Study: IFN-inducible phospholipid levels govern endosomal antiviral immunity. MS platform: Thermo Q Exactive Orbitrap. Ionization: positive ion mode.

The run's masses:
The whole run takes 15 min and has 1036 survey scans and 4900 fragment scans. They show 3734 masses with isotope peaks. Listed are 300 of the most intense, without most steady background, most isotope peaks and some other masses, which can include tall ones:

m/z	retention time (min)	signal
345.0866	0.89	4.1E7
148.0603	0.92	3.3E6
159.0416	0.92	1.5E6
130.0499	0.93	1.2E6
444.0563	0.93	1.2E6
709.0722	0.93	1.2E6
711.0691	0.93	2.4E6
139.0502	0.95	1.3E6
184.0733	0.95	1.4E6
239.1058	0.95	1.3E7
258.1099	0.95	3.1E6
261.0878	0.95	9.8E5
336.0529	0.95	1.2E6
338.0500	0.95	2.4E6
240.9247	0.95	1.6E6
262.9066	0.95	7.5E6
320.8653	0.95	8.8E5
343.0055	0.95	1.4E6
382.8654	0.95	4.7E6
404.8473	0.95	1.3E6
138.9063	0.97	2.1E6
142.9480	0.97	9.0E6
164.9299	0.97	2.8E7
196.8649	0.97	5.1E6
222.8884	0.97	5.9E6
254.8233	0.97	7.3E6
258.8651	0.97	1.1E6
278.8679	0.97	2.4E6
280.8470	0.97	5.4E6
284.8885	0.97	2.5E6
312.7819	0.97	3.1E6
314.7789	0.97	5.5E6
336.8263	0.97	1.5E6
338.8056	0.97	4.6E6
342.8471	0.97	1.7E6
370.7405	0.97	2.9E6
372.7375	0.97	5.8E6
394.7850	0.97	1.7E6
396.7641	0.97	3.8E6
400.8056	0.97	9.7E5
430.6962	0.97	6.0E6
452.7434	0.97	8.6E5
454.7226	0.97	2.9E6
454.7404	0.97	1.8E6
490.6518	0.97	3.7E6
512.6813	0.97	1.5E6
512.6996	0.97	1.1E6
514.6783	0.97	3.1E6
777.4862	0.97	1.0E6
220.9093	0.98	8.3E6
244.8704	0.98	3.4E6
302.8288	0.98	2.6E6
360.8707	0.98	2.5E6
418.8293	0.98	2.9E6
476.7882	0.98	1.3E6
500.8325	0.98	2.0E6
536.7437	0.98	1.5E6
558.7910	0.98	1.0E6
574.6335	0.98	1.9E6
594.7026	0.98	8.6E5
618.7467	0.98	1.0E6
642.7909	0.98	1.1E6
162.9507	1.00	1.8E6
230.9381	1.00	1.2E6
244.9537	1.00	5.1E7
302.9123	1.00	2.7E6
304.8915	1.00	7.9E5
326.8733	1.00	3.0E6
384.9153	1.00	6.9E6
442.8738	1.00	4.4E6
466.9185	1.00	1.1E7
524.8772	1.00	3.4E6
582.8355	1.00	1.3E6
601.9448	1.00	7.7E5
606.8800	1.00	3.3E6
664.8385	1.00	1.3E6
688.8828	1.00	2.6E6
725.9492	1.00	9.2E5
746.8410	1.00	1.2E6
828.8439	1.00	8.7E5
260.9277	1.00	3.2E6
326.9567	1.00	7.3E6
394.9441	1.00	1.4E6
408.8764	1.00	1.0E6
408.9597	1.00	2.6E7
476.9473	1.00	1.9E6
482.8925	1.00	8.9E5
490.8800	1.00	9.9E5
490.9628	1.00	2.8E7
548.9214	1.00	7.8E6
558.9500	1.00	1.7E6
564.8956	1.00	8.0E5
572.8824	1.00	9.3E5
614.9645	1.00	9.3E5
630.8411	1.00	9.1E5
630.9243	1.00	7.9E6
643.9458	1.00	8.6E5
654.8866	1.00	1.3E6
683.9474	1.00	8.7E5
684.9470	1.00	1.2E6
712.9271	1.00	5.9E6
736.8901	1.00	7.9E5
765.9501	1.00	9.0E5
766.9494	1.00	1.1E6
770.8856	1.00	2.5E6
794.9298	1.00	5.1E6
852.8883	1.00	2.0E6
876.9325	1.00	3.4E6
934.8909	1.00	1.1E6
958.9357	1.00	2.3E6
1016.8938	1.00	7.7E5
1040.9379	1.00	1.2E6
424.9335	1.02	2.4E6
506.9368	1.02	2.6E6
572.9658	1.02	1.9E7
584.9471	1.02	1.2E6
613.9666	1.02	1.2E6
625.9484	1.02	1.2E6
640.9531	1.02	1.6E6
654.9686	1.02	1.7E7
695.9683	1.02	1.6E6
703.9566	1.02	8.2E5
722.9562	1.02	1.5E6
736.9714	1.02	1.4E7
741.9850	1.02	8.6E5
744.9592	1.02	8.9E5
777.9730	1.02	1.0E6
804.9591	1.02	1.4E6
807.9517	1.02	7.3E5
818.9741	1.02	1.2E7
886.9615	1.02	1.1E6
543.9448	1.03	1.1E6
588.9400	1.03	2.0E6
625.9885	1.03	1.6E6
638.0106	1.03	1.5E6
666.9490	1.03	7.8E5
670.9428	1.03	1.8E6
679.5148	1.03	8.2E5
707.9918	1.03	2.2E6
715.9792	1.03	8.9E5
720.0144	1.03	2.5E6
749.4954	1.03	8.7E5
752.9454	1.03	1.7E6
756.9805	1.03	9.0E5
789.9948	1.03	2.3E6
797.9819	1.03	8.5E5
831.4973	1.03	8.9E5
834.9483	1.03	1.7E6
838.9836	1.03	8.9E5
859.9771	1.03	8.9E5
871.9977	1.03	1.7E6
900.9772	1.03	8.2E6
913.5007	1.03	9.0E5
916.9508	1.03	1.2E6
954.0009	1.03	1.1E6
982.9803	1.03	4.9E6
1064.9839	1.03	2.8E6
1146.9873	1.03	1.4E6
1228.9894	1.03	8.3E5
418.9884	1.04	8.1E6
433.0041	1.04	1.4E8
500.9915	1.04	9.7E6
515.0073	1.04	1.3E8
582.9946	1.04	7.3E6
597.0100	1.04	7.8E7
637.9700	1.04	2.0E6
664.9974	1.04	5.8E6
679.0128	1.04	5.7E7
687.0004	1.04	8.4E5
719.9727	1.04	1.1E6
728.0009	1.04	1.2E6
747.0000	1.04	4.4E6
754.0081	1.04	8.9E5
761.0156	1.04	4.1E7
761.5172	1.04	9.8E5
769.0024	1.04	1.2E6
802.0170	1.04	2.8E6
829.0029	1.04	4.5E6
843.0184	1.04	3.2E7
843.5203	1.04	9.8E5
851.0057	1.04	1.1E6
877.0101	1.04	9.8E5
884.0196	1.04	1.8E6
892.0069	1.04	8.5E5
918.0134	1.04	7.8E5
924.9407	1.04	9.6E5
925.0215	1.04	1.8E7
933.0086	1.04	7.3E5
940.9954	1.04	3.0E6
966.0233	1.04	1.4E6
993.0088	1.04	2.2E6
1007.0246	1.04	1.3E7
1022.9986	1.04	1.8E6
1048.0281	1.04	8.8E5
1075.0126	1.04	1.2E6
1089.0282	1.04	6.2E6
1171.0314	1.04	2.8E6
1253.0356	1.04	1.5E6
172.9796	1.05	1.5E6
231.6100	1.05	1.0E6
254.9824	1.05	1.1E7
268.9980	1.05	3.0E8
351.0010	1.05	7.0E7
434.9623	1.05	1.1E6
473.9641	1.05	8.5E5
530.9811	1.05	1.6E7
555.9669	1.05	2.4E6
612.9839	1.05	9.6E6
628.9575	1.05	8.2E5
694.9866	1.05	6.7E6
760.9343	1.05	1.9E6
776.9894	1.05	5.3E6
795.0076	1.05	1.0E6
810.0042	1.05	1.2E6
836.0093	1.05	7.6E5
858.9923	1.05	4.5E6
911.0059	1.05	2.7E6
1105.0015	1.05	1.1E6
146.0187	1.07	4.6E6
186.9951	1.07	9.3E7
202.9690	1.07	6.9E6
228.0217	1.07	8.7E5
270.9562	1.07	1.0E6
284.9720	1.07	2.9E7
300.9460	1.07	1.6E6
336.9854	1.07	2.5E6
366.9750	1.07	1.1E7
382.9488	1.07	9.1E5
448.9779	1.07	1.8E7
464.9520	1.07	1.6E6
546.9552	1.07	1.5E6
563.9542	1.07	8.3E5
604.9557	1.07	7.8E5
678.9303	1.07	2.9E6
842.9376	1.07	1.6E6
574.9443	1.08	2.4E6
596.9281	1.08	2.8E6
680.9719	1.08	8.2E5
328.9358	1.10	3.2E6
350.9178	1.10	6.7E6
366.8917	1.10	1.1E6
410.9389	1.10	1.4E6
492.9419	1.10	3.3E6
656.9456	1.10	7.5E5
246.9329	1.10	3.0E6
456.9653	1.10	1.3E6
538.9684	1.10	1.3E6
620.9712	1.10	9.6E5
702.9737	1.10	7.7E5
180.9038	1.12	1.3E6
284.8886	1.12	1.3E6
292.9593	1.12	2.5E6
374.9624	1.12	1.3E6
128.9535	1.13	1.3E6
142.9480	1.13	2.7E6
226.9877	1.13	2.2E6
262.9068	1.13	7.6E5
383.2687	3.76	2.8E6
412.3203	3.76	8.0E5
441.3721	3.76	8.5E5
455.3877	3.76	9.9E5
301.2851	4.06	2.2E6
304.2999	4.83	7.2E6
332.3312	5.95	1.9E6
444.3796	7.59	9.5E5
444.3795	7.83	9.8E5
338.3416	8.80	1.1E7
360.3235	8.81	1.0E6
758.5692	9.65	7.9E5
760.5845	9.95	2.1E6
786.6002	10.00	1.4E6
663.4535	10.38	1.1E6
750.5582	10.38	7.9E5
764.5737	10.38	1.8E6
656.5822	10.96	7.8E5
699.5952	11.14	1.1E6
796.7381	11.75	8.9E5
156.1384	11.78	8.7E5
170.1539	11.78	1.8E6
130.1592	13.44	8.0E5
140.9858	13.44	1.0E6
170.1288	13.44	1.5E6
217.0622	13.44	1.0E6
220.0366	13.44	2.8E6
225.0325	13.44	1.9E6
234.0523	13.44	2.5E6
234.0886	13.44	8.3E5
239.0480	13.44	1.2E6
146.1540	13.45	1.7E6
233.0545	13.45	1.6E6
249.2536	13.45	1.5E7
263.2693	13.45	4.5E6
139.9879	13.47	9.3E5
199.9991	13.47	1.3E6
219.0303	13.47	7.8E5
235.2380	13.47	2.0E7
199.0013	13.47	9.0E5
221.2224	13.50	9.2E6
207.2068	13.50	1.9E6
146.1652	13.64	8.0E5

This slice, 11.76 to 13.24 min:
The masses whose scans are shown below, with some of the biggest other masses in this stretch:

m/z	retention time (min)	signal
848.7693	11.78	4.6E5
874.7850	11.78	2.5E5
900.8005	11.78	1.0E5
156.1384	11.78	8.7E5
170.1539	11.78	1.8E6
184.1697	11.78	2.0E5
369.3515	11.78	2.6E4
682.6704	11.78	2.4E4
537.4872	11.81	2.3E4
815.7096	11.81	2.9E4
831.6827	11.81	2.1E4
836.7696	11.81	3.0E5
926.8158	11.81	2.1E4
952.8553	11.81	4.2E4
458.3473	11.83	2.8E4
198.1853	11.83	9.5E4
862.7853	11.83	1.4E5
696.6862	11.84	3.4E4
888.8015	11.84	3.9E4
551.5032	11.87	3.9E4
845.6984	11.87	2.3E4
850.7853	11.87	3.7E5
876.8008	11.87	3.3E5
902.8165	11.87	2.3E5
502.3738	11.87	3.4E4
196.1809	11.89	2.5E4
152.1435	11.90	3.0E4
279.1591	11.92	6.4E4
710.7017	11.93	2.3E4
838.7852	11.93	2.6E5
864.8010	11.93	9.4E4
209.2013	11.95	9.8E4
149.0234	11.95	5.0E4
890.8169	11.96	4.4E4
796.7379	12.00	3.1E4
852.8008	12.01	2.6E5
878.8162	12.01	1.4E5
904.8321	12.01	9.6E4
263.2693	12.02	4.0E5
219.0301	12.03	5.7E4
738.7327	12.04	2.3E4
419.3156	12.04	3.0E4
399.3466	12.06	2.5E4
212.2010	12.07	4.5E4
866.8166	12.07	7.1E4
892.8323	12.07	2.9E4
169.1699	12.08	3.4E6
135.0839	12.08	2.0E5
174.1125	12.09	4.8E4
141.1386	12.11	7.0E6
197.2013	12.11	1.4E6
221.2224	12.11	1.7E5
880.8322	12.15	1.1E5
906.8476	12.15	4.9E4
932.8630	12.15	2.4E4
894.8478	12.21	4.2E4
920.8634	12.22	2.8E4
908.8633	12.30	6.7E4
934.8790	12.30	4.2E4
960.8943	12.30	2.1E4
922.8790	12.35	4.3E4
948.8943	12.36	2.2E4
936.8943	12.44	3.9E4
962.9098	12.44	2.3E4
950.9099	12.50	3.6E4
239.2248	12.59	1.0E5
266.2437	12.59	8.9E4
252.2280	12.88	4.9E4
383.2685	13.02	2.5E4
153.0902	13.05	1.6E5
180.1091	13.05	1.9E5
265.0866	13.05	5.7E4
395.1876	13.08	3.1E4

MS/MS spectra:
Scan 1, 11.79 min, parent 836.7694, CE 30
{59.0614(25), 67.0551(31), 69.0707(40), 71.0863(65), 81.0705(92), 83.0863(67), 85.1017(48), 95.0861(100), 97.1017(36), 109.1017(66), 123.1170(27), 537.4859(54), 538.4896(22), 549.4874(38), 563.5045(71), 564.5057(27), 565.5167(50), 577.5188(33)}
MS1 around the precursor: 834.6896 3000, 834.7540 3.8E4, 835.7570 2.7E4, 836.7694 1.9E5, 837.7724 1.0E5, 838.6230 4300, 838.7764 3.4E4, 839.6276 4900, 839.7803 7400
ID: triacylglycerol; TG 49:1; C52H98O6; [M+NH4]+. Only the total of carbons and double bonds is known.
Peak formulas, by exact mass:
  563.5045 = C36H67O4+
  123.1170 = C9H15+
  109.1017 = C8H13+
  97.1017 = C7H13+
  95.0861 = C7H11+
  85.1017 = C6H13+
  83.0863 = C6H11+
  81.0705 = C6H9+
  71.0863 = C5H11+
  69.0707 = C5H9+
  67.0551 = C5H7+

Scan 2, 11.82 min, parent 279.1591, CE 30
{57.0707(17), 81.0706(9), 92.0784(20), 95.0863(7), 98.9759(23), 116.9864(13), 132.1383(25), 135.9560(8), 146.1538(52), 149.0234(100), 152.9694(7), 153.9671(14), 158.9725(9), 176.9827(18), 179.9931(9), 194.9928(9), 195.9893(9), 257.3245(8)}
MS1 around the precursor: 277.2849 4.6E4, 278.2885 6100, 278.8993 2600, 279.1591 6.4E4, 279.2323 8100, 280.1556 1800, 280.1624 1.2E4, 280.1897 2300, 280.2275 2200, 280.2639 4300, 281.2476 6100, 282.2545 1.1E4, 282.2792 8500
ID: Tentatively Dibutyl phthalate, CCCCOC(=O)c1ccccc1C(=O)OCCCC or a related isomer (C16H22O4, [M+H]+). Much of the strong signal is not assigned to this ion.

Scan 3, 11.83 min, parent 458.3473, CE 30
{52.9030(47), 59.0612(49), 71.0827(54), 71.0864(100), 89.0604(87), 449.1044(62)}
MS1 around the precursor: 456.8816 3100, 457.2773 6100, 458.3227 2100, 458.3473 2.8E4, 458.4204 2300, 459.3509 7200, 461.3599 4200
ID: Best ion formula, uncertain: C25H48NO6+. This spectrum alone may not be enough to confirm it. Much of the strong signal is not assigned to this ion.

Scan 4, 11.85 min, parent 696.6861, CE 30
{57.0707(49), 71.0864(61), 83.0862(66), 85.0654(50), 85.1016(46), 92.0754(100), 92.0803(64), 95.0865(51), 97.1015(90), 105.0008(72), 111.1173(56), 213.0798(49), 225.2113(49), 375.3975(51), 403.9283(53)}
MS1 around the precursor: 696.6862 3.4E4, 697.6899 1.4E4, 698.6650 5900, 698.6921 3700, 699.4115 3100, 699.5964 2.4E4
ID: Best ion formula, uncertain: C44H90NO4+.
Peak formulas, by exact mass:
  111.1173 = C8H15+
  97.1015 = C7H13+
  95.0865 = C7H11+
  85.1016 = C6H13+
  85.0654 = C5H9O+
  83.0862 = C6H11+
  71.0864 = C5H11+
  57.0707 = C4H9+

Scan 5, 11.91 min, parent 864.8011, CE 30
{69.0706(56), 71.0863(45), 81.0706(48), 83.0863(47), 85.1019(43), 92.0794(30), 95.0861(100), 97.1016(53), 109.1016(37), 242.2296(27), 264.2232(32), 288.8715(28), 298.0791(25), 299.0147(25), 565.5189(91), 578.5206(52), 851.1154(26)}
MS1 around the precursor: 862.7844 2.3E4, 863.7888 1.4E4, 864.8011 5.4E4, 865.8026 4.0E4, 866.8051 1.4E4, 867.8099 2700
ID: Best ion formula, uncertain: C54H106NO6+.
Peak formulas, by exact mass:
  109.1016 = C8H13+
  97.1016 = C7H13+
  95.0861 = C7H11+
  85.1019 = C6H13+
  83.0863 = C6H11+
  81.0706 = C6H9+
  71.0863 = C5H11+
  69.0706 = C5H9+

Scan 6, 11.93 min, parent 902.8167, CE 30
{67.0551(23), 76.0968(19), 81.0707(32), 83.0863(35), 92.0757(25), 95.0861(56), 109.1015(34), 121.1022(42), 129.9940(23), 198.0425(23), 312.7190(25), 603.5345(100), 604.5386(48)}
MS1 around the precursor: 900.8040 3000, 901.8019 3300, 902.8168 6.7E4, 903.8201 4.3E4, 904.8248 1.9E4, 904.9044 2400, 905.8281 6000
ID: [M+NH4]+ of TG 54:3, C57H104O6 (rule-based lipid annotation).
Peak formulas, by exact mass:
  121.1022 = C9H13+
  109.1015 = C8H13+
  95.0861 = C7H11+
  83.0863 = C6H11+
  81.0707 = C6H9+
  67.0551 = C5H7+

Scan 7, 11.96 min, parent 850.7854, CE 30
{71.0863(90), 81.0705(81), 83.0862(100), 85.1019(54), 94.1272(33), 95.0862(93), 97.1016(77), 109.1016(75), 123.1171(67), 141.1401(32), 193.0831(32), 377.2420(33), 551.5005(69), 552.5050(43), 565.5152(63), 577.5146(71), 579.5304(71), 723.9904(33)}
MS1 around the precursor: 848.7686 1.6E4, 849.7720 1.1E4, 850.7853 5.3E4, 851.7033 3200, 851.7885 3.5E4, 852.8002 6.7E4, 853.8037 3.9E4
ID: Likely formula C53H100O6 ([M+NH4]+, ion C53H104NO6+).
Peak formulas, by exact mass:
  123.1171 = C9H15+
  109.1016 = C8H13+
  97.1016 = C7H13+
  95.0862 = C7H11+
  85.1019 = C6H13+
  83.0862 = C6H11+
  81.0705 = C6H9+
  71.0863 = C5H11+

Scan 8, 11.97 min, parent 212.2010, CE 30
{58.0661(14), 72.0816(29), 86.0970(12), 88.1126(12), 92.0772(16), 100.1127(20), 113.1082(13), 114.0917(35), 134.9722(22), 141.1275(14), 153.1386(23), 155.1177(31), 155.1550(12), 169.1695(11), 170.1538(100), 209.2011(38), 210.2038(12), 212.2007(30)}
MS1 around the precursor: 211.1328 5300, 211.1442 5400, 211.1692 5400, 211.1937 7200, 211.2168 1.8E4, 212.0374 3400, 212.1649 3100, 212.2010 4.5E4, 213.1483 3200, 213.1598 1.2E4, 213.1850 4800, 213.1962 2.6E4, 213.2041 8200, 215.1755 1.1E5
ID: Likely formula C13H25NO ([M+H]+, ion C13H26NO+).
Peak formulas, by exact mass:
  212.2007 = precursor
  170.1538 = C10H20NO+ (loss of C3H6)
  141.1275 = C9H17O+ (loss of C4H9N)
  114.0917 = C6H12NO+ (loss of C7H14)
  100.1127 = C6H14N+
  88.1126 = C5H14N+
  86.0970 = C5H12N+
  72.0816 = C4H10N+
  58.0661 = C3H8N+

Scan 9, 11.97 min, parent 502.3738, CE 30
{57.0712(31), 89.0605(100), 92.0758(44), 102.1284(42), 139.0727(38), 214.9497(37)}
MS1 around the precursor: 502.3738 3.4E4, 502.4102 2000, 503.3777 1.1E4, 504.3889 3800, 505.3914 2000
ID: Best ion formula, uncertain: C27H52NO7+. A better scan would help confirm this.

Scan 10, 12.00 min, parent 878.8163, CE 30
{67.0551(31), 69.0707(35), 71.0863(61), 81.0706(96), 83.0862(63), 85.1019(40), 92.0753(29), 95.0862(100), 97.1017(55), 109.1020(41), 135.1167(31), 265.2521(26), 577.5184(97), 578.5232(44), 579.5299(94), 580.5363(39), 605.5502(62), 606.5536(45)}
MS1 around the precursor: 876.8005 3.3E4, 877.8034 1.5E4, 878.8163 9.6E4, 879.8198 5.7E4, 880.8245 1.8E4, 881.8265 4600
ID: Likely formula C55H104O6 ([M+NH4]+, ion C55H108NO6+).

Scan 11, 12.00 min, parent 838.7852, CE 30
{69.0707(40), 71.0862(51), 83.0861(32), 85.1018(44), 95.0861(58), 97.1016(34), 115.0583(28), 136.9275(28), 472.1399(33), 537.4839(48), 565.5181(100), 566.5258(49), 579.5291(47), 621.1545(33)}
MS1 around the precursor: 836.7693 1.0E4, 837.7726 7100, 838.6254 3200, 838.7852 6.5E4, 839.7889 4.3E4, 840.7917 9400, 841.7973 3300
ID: The ion is C52H104NO6+.

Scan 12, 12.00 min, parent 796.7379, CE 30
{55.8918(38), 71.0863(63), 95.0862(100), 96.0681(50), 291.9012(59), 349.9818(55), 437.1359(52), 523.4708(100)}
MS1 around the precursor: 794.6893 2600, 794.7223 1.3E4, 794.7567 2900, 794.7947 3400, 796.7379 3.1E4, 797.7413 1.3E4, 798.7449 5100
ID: Best ion formula, uncertain: C49H98NO6+.

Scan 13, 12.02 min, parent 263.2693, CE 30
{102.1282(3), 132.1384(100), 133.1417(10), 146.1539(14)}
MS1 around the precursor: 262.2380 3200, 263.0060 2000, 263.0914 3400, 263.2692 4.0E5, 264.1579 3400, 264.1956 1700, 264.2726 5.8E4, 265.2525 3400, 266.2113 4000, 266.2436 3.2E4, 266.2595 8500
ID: Likely formula C7H17NO ([2M+H]+, ion C14H35N2O2+). This ion alone may not settle the call.
Peak formulas, by exact mass:
  146.1539 = C8H20NO+
  132.1384 = C7H18NO+

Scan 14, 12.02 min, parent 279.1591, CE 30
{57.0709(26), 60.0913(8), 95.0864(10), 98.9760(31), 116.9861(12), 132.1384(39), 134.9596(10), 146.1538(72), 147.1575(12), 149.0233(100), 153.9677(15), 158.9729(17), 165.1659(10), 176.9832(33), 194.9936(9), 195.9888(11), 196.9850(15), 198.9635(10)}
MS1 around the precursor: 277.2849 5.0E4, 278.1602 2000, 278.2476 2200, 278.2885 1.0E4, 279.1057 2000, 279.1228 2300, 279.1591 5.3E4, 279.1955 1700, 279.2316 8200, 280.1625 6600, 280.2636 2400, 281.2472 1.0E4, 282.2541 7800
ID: Tentatively Dibutyl phthalate, CCCCOC(=O)c1ccccc1C(=O)OCCCC or a related isomer (C16H22O4, [M+H]+). Much of the strong signal is not assigned to this ion.

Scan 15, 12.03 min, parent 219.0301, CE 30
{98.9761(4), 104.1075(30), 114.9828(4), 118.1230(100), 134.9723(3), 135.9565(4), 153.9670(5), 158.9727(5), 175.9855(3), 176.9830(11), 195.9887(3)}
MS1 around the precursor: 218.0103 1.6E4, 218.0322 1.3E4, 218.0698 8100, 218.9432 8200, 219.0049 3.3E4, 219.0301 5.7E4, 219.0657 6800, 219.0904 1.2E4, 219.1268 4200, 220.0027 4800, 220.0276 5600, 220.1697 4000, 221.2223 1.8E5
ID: Unassigned. The spectrum may be mixed.

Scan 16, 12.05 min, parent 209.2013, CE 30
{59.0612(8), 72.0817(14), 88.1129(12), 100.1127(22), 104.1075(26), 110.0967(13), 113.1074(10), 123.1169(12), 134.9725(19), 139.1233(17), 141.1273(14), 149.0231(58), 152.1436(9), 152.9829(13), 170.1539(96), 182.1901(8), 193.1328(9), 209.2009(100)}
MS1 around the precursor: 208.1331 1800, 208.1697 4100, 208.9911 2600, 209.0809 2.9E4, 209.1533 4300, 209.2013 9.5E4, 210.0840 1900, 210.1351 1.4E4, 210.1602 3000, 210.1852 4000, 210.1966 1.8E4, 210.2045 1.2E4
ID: Best ion formula, uncertain: C13H25N2+. This spectrum alone may not be enough to confirm it. Much of the strong signal is not assigned to this ion.

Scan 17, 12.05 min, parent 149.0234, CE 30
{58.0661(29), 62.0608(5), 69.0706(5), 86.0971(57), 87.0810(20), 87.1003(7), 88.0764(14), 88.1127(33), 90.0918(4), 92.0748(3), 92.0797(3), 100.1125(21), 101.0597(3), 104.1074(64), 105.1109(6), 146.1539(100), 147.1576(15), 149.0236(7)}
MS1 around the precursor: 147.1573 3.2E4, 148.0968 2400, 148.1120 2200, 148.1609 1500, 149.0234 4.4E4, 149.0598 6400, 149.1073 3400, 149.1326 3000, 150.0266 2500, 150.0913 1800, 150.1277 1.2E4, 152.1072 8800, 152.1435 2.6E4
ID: No confident match or formula.

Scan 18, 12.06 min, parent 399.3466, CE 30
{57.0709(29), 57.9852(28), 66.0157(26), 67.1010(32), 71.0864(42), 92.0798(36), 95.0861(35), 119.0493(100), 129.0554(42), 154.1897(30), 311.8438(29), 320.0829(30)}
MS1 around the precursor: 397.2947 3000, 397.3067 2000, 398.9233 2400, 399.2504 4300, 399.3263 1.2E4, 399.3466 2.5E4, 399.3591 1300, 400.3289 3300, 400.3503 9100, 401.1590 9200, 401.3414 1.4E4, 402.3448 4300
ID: The ion is C24H47O4+.
Possible structures for C24H46O4 [M+H]+ (probability):
  Dilauroyl peroxide, CCCCCCCCCCCC(=O)OOC(=O)CCCCCCCCCCC (0.38)
  bis(7-methyloctyl) hexanedioate, CC(C)CCCCCCOC(=O)CCCCC(=O)OCCCCCCC(C)C (0.05)
  not listed (0.57)
Peak formulas, by exact mass:
  129.0554 = C6H9O3+
  119.0493 = C8H7O+
  95.0861 = C7H11+
  71.0864 = C5H11+
  57.0709 = C4H9+

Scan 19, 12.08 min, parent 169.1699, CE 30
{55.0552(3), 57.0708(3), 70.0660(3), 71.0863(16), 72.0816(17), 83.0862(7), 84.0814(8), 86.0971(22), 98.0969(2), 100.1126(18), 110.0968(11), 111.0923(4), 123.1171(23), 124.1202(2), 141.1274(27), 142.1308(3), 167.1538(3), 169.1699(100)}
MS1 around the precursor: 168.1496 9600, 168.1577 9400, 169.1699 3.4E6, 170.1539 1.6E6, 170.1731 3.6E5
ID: Best ion formula, uncertain: C10H21N2+.
Peak formulas, by exact mass:
  169.1699 = precursor
  123.1171 = C9H15+ (loss of CH6N2)
  111.0923 = C6H11N2+ (loss of C4H10)
  110.0968 = C7H12N+ (loss of C3H9N)
  100.1126 = C6H14N+ (loss of C4H7N)
  98.0969 = C6H12N+ (loss of C4H9N)
  86.0971 = C5H12N+ (loss of C5H9N)
  84.0814 = C5H10N+ (loss of C5H11N)
  83.0862 = C6H11+ (loss of C4H10N2)
  72.0816 = C4H10N+ (loss of C6H11N)
  71.0863 = C5H11+ (loss of C5H10N2)
  70.0660 = C4H8N+ (loss of C6H13N)
  57.0708 = C4H9+
  55.0552 = C4H7+

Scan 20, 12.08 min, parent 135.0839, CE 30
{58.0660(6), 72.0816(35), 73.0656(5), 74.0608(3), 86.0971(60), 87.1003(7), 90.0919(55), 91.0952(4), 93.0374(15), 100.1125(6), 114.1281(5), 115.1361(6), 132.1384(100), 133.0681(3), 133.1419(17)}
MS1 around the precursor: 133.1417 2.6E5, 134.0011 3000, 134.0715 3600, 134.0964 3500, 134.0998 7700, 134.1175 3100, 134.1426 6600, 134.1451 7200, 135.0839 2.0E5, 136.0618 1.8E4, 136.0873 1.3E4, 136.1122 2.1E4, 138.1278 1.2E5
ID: Mass differences fit C3H6 to 93.0374. Fragments with one fitting formula: 73.0656 C4H9O+, 72.0816 C4H10N+.

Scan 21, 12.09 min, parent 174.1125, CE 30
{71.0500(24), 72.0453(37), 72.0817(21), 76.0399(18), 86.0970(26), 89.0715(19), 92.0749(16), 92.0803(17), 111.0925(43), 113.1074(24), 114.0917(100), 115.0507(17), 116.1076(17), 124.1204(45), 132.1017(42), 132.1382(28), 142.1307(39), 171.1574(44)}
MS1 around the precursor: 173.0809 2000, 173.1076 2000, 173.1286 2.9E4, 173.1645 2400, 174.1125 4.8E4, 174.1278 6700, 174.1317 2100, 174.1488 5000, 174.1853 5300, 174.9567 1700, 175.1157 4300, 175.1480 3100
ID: Likely formula C8H15NO3 ([M+H]+, ion C8H16NO3+).

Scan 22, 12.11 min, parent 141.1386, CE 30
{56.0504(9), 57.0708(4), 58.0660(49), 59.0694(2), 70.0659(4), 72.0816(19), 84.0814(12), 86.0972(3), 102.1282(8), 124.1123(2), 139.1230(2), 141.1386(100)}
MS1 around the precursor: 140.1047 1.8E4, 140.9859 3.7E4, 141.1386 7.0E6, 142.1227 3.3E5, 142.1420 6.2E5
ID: Likely formula C8H16N2 ([M+H]+, ion C8H17N2+).
Peak formulas, by exact mass:
  141.1386 = precursor
  124.1123 = C8H14N+ (loss of NH3)
  102.1282 = C6H16N+ (loss of C2HN)
  86.0972 = C5H12N+ (loss of C3H5N)
  84.0814 = C5H10N+ (loss of C3H7N)
  72.0816 = C4H10N+ (loss of C4H7N)
  70.0659 = C4H8N+ (loss of C4H9N)
  58.0660 = C3H8N+ (loss of C5H9N)
  57.0708 = C4H9+ (loss of C4H8N2)
  56.0504 = C3H6N+ (loss of C5H11N)

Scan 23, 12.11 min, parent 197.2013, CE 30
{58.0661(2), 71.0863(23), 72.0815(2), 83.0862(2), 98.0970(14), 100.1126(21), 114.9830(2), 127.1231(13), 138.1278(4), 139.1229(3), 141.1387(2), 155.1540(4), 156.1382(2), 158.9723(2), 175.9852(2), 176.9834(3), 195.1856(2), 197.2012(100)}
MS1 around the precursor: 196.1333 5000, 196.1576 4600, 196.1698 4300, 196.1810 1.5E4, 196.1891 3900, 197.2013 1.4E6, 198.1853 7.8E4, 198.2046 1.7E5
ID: Likely formula C12H24N2 ([M+H]+, ion C12H25N2+).
Peak formulas, by exact mass:
  197.2012 = precursor
  155.1540 = C9H19N2+ (loss of C3H6)
  141.1387 = C8H17N2+ (loss of C4H8)
  139.1229 = C8H15N2+ (loss of C4H10)
  138.1278 = C9H16N+ (loss of C3H9N)
  127.1231 = C7H15N2+ (loss of C5H10)
  100.1126 = C6H14N+ (loss of C6H11N)
  98.0970 = C6H12N+ (loss of C6H13N)
  83.0862 = C6H11+
  72.0815 = C4H10N+
  71.0863 = C5H11+
  58.0661 = C3H8N+

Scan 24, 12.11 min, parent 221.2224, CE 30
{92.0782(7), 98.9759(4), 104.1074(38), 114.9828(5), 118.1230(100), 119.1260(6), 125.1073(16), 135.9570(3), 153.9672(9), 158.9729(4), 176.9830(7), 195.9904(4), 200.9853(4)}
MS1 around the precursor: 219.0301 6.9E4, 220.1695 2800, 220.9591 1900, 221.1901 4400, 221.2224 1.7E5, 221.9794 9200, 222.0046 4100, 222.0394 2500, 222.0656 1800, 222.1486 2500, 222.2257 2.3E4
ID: Fragments with one fitting formula: 118.1230 C6H16NO+, 104.1074 C5H14NO+.

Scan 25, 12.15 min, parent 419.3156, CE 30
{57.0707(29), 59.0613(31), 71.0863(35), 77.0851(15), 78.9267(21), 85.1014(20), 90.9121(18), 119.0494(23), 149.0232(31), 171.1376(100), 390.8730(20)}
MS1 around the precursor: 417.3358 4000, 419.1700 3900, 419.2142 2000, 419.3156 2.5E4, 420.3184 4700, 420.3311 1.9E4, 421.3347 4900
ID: Best ion formula, uncertain: C26H43O4+. This spectrum alone may not be enough to confirm it.

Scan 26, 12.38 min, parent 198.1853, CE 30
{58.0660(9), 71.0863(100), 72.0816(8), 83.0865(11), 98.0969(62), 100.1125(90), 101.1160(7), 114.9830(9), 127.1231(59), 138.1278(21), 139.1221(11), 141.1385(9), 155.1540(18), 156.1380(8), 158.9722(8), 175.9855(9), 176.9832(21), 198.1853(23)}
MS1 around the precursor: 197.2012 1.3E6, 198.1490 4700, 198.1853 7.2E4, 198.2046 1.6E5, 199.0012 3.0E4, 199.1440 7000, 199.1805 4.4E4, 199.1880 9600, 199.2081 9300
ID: Likely formula C12H23NO ([M+H]+, ion C12H24NO+).
Peak formulas, by exact mass:
  198.1853 = precursor
  156.1380 = C9H18NO+ (loss of C3H6)
  138.1278 = C9H16N+ (loss of C3H8O)
  100.1125 = C6H14N+ (loss of C6H10O)
  98.0969 = C6H12N+
  83.0865 = C6H11+
  72.0816 = C4H10N+
  71.0863 = C5H11+
  58.0660 = C3H8N+

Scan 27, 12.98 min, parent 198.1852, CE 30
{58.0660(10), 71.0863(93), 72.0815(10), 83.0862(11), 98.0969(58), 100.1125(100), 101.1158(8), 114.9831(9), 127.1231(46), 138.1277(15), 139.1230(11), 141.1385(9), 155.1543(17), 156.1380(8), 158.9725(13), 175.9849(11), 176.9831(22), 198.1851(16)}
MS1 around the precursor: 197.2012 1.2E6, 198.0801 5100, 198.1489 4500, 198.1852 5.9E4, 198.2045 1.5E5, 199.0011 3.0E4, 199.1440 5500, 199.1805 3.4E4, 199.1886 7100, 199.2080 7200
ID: Likely formula C12H23NO ([M+H]+, ion C12H24NO+).
Peak formulas, by exact mass:
  198.1851 = precursor
  156.1380 = C9H18NO+ (loss of C3H6)
  138.1277 = C9H16N+ (loss of C3H8O)
  100.1125 = C6H14N+ (loss of C6H10O)
  98.0969 = C6H12N+
  83.0862 = C6H11+
  72.0815 = C4H10N+
  71.0863 = C5H11+
  58.0660 = C3H8N+

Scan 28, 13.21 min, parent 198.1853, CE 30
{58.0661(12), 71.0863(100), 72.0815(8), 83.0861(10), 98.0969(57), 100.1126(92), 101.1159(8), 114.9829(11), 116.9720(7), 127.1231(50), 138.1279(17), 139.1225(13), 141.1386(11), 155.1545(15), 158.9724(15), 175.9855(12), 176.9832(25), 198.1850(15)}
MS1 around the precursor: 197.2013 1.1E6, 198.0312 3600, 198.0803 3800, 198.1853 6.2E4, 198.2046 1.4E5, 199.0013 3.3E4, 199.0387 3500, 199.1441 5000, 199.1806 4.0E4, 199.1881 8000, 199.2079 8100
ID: Likely formula C12H23NO ([M+H]+, ion C12H24NO+).
Peak formulas, by exact mass:
  198.1850 = precursor
  138.1279 = C9H16N+ (loss of C3H8O)
  100.1126 = C6H14N+ (loss of C6H10O)
  98.0969 = C6H12N+
  83.0861 = C6H11+
  72.0815 = C4H10N+
  71.0863 = C5H11+
  58.0661 = C3H8N+

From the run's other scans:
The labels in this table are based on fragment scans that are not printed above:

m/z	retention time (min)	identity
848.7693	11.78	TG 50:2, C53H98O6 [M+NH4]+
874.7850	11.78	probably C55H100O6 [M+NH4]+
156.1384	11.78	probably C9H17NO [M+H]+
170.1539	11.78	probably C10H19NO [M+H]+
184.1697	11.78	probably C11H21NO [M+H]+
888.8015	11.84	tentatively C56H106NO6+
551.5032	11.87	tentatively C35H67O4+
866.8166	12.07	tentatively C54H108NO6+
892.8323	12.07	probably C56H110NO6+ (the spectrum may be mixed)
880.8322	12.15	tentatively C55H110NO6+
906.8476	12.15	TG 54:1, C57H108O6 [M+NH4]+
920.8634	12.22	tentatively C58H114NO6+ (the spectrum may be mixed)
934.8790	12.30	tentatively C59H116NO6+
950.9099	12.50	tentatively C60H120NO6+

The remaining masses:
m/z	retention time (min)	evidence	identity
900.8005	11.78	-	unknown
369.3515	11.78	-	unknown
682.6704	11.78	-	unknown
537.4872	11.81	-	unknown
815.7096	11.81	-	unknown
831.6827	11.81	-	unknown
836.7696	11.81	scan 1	TG 49:1, C52H98O6 [M+NH4]+
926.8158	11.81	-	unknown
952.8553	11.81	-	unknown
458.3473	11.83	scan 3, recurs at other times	tentatively C25H48NO6+ (the spectrum may be mixed) (perhaps background, or a peak's tail)
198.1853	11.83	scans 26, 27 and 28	probably C12H23NO [M+H]+
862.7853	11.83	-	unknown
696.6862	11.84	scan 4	tentatively C44H90NO4+
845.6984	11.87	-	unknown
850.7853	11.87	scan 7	probably C53H100O6 [M+NH4]+
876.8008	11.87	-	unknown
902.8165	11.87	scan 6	TG 54:3, C57H104O6 [M+NH4]+
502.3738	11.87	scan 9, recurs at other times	tentatively C27H52NO7+ (perhaps background, or a peak's tail)
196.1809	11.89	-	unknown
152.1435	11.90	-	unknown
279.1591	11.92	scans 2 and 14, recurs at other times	tentatively Dibutyl phthalate or an isomer, C16H22O4 [M+H]+ (the spectrum may be mixed), usually a lab contaminant (perhaps background, or a peak's tail)
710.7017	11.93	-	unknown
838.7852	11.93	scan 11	probably C52H104NO6+
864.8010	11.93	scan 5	tentatively C54H106NO6+
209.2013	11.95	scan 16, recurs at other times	tentatively C13H25N2+ (the spectrum may be mixed) (perhaps background, or a peak's tail)
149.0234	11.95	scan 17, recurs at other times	unknown (perhaps background, or a peak's tail)
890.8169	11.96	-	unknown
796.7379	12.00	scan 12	tentatively C49H98NO6+
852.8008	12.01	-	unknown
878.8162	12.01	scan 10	probably C55H104O6 [M+NH4]+
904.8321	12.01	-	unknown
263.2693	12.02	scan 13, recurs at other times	probably C7H17NO [2M+H]+ (perhaps background, or a peak's tail)
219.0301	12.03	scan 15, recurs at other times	unknown (perhaps background, or a peak's tail)
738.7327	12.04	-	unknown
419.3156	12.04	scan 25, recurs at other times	tentatively C26H43O4+ (perhaps background, or a peak's tail)
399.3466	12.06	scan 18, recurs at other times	C24H47O4+ (perhaps background, or a peak's tail)
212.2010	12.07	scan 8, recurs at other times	probably C13H25NO [M+H]+ (perhaps background, or a peak's tail)
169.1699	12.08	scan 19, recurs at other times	tentatively C10H21N2+ (perhaps background, or a peak's tail)
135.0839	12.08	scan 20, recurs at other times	unknown (perhaps background, or a peak's tail)
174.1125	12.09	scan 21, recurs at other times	probably C8H15NO3 [M+H]+ (perhaps background, or a peak's tail)
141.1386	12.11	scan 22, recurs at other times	probably C8H16N2 [M+H]+ (perhaps background, or a peak's tail)
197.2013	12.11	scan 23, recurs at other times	probably C12H24N2 [M+H]+ (perhaps background, or a peak's tail)
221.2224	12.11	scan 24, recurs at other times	unknown (perhaps background, or a peak's tail)
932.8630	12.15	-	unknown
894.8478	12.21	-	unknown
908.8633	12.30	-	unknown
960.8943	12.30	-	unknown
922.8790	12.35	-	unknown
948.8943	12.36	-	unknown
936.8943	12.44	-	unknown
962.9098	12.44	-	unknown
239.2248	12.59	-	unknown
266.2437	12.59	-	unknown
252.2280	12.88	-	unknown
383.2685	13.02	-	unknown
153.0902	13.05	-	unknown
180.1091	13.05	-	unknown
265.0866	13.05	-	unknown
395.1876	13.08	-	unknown